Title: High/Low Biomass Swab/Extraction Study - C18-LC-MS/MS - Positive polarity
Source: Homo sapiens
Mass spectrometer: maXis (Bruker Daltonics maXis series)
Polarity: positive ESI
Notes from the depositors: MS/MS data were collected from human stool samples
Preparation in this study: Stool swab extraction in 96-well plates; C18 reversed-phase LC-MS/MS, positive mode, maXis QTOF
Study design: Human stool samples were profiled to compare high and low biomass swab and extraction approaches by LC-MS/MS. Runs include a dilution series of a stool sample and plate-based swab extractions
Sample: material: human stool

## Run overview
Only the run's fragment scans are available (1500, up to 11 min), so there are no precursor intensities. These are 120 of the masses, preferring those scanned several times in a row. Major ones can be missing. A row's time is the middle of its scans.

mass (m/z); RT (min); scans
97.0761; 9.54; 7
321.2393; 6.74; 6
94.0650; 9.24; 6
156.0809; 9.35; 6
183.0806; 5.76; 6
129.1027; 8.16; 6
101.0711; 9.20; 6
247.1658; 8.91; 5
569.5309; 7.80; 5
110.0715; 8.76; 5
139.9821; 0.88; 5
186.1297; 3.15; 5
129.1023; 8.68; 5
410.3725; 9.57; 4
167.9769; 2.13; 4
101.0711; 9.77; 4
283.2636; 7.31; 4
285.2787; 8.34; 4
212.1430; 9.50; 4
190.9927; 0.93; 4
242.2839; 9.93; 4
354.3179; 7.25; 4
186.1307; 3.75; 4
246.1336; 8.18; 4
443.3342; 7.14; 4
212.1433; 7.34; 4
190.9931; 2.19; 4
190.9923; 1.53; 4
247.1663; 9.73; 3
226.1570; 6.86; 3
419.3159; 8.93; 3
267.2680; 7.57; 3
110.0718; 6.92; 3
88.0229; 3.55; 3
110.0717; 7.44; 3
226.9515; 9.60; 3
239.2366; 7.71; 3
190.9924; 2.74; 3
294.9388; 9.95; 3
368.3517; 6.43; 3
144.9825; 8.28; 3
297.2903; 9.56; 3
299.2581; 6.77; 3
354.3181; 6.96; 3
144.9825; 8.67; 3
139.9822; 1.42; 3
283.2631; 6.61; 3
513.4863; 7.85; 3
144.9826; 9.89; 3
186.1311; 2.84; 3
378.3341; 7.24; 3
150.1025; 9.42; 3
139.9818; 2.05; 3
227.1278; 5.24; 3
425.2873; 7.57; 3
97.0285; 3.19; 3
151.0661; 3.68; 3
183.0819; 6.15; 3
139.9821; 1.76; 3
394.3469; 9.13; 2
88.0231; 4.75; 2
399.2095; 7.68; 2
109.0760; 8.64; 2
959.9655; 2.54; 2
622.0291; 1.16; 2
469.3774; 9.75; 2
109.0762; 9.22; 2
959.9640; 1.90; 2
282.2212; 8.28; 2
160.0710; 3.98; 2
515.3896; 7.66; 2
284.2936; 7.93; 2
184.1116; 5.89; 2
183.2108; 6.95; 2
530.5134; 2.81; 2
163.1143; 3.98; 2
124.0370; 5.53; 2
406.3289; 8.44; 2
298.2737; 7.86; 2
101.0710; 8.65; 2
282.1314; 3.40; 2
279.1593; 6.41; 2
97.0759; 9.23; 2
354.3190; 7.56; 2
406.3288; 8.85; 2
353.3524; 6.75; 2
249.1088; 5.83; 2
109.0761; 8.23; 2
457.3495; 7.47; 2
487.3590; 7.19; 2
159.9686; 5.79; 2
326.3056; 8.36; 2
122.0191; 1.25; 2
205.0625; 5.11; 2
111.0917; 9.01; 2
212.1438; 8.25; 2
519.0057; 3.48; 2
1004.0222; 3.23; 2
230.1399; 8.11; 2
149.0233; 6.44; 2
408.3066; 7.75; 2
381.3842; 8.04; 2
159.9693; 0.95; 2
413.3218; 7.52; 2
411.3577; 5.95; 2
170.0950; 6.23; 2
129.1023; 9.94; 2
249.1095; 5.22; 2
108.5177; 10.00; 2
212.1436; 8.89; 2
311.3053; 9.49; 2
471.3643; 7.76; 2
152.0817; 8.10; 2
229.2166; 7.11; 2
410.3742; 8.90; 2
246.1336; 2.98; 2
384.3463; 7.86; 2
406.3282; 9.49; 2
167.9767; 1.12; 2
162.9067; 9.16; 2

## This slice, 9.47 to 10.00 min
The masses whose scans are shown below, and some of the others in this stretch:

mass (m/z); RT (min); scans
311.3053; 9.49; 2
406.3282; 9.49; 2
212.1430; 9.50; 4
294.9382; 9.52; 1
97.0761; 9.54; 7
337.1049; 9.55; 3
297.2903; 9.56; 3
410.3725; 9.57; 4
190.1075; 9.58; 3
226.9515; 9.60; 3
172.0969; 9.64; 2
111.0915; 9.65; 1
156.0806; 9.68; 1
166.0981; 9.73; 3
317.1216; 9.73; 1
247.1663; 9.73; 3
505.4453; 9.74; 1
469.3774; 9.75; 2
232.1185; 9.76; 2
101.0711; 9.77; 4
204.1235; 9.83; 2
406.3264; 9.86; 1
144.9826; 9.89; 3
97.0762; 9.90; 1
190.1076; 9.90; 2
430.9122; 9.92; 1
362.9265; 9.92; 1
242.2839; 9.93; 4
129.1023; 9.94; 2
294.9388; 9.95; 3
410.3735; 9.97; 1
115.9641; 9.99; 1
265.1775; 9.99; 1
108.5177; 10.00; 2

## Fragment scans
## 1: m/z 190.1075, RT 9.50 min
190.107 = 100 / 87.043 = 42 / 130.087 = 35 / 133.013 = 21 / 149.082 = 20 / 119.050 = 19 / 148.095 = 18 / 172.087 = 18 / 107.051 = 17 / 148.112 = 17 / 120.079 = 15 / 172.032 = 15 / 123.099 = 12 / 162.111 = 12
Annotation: Tentative composition C8H16NO4+. Confidence 0.68.
Assigned peaks: 87.043: C4H7O2+ (C4H9NO2 lost); 119.050: C8H7O+; 130.087: C6H12NO2+ (C2H4O2 lost); 149.082: C6H13O4+ (C2H3N lost); 162.111: C7H16NO3+ (CO lost); 190.107: precursor

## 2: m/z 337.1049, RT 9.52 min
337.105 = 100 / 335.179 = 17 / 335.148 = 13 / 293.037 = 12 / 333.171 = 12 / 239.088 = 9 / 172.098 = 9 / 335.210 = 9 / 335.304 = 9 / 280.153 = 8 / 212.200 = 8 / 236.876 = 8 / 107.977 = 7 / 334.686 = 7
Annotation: Tentative composition C18H18NaO5+. Another ion of the same compound would help confirm this.

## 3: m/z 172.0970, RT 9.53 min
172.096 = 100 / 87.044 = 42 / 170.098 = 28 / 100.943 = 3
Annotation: Tentative composition C8H14NO3+. Confidence 0.86.
Assigned peaks: 87.044: C4H7O2+ (C4H7NO lost); 172.096: precursor

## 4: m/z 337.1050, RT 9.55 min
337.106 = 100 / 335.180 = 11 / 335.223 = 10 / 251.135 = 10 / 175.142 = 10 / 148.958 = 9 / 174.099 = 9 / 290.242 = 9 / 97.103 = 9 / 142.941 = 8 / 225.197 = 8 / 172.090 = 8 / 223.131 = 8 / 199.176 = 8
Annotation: Tentative composition C18H18NaO5+. Another ion of the same compound would help confirm this.

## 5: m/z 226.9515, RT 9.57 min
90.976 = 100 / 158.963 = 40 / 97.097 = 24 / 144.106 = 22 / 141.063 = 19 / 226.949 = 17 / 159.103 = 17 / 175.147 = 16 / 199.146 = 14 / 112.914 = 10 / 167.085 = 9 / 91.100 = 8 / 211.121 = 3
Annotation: Likely salt cluster ion. This scan alone may not settle the call. Confidence 0.68.

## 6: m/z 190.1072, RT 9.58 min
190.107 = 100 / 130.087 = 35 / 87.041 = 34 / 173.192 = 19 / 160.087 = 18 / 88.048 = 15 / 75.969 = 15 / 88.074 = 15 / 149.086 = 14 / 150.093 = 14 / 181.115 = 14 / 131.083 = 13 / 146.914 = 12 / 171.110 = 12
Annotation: Tentative composition C8H16NO4+.

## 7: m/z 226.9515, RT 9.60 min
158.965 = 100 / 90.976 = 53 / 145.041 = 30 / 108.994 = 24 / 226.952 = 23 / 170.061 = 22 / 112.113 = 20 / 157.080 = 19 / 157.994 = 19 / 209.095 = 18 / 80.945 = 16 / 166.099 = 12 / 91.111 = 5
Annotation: Likely salt cluster ion. This scan alone may not settle the call. Confidence 0.76.

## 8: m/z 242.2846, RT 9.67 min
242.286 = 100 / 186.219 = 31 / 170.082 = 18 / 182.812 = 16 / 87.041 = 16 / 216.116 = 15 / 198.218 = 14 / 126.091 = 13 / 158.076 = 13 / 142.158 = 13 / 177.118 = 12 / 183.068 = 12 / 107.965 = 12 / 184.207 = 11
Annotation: Tentative composition C16H36N+.

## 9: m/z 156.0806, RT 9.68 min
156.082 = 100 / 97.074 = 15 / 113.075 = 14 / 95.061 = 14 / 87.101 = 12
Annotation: Tentative composition C11H10N+. This scan alone may not settle the call.

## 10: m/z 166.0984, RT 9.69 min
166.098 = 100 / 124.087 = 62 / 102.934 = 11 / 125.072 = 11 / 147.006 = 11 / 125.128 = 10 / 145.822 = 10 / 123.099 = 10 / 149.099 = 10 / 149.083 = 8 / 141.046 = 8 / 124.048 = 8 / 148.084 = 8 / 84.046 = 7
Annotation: Tentative composition C8H12N3O+. This scan alone may not settle the call.

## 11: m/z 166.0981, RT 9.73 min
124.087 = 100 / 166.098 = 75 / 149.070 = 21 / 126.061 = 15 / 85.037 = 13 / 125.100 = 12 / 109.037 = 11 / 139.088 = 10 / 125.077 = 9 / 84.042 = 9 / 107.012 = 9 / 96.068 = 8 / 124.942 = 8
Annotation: Ion C8H12N3O+, likely [M+H]+ of C8H11N3O; structure open. This scan alone may not settle the call. Confidence 0.73.
Assigned peaks: 124.087: C6H10N3+ (C2H2O lost); 149.070: C8H9N2O+ (NH3 lost); 166.098: precursor
Candidates for C8H11N3O [M+H]+, with the chance of each: 25% N-(4,6-dimethylpyrimidin-2-yl)acetamide, CC(=O)Nc1nc(C)cc(C)n1; 4% N-(2,4-diaminophenyl)acetamide, CC(=O)Nc1ccc(N)cc1N; 71% not listed

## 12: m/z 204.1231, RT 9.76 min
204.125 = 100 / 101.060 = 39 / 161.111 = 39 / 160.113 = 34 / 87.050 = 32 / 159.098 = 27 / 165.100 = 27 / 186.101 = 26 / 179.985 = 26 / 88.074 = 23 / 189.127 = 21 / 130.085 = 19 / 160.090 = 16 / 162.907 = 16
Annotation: Tentative composition C9H18NO4+. This scan alone may not settle the call.

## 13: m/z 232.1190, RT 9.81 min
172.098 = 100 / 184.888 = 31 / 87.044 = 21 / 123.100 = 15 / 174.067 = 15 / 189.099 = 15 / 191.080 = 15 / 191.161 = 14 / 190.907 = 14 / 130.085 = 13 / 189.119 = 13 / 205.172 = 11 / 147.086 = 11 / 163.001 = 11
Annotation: Tentatively 2-[acetyl(2-acetyloxyethyl)amino]ethyl acetate, CC(=O)OCCN(CCOC(C)=O)C(C)=O (C10H17NO5, [M+H]+). Confidence 0.50. Likely class: Carboxylic acids and derivatives. Another ion of the same compound would help confirm this.
Assigned peaks: 87.044: C4H7O2+ (C6H11NO3 lost); 130.085: C6H12NO2+ (C4H6O3 lost); 172.098: C8H14NO3+ (C2H4O2 lost)

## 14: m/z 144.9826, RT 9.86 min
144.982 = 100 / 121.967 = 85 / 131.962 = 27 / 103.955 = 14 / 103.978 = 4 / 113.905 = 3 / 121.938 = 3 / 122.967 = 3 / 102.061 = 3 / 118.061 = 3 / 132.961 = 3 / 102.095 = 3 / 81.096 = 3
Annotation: Likely inorganic or metal-containing ion. Confidence 0.80.

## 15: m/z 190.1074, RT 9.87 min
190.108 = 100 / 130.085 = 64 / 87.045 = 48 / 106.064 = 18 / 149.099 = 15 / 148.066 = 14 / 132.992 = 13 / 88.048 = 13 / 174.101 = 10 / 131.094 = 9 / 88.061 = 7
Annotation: Tentative composition C8H16NO4+. Confidence 0.83.
Assigned peaks: 87.045: C4H7O2+ (C4H9NO2 lost); 106.064: C7H8N+; 130.085: C6H12NO2+ (C2H4O2 lost); 190.108: precursor

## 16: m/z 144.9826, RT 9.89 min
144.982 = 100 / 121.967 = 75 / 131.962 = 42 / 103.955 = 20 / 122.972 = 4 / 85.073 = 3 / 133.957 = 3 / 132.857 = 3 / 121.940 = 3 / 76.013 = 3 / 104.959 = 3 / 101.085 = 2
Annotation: Probably not a sample metabolite as such: iron adduct ion, FeC3H7NO2+. This scan alone may not settle the call. Confidence 0.92.

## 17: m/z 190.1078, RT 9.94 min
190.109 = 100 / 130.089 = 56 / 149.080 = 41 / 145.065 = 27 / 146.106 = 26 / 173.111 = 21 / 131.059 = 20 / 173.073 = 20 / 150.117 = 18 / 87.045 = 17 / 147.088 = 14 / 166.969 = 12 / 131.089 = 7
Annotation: Tentative composition C8H16NO4+. This scan alone may not settle the call.

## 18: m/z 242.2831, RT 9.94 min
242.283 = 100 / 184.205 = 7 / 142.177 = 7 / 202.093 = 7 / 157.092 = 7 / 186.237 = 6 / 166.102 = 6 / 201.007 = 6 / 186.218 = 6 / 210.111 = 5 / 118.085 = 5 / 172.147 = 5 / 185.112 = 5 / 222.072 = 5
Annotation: Tentative composition C16H36N+. This scan alone may not settle the call.

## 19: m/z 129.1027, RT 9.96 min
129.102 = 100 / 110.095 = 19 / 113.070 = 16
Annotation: Composition C6H13N2O+; not identified further. This scan alone may not settle the call.

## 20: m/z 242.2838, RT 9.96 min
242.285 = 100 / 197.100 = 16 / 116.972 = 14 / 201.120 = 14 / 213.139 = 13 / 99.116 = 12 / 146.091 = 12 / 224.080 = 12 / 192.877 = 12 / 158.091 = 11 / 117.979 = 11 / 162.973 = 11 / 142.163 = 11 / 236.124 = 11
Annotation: Tentative composition C16H36N+. This scan alone may not settle the call.

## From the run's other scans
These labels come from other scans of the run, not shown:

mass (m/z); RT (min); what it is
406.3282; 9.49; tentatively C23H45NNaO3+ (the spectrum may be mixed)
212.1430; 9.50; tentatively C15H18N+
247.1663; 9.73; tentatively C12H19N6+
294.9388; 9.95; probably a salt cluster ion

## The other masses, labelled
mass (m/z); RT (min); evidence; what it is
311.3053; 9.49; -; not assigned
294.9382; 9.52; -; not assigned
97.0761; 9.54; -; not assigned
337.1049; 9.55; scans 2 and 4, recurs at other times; tentatively C18H18NaO5+ (perhaps background, or a peak's tail)
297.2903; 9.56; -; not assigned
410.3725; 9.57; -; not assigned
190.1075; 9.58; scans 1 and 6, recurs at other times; tentatively C8H16NO4+ (perhaps background, or a peak's tail)
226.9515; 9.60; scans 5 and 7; probably a salt cluster ion
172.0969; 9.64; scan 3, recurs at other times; tentatively C8H14NO3+ (perhaps background, or a peak's tail)
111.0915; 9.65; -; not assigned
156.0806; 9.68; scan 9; tentatively C11H10N+
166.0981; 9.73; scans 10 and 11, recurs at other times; probably C8H11N3O [M+H]+ (perhaps background, or a peak's tail)
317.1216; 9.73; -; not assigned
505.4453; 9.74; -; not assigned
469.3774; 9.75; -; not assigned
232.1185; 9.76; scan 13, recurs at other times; tentatively 2-[acetyl(2-acetyloxyethyl)amino]ethyl acetate, C10H17NO5 [M+H]+, usually a lab contaminant (perhaps background, or a peak's tail)
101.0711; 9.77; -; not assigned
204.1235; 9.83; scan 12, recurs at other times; tentatively C9H18NO4+ (perhaps background, or a peak's tail)
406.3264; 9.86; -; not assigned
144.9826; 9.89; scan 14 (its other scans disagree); probably an inorganic or metal-containing ion
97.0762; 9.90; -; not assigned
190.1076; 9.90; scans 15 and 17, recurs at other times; tentatively C8H16NO4+ (perhaps background, or a peak's tail)
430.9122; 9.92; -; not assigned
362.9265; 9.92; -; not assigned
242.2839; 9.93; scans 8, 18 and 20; tentatively C16H36N+
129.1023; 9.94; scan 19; probably C6H13N2O+
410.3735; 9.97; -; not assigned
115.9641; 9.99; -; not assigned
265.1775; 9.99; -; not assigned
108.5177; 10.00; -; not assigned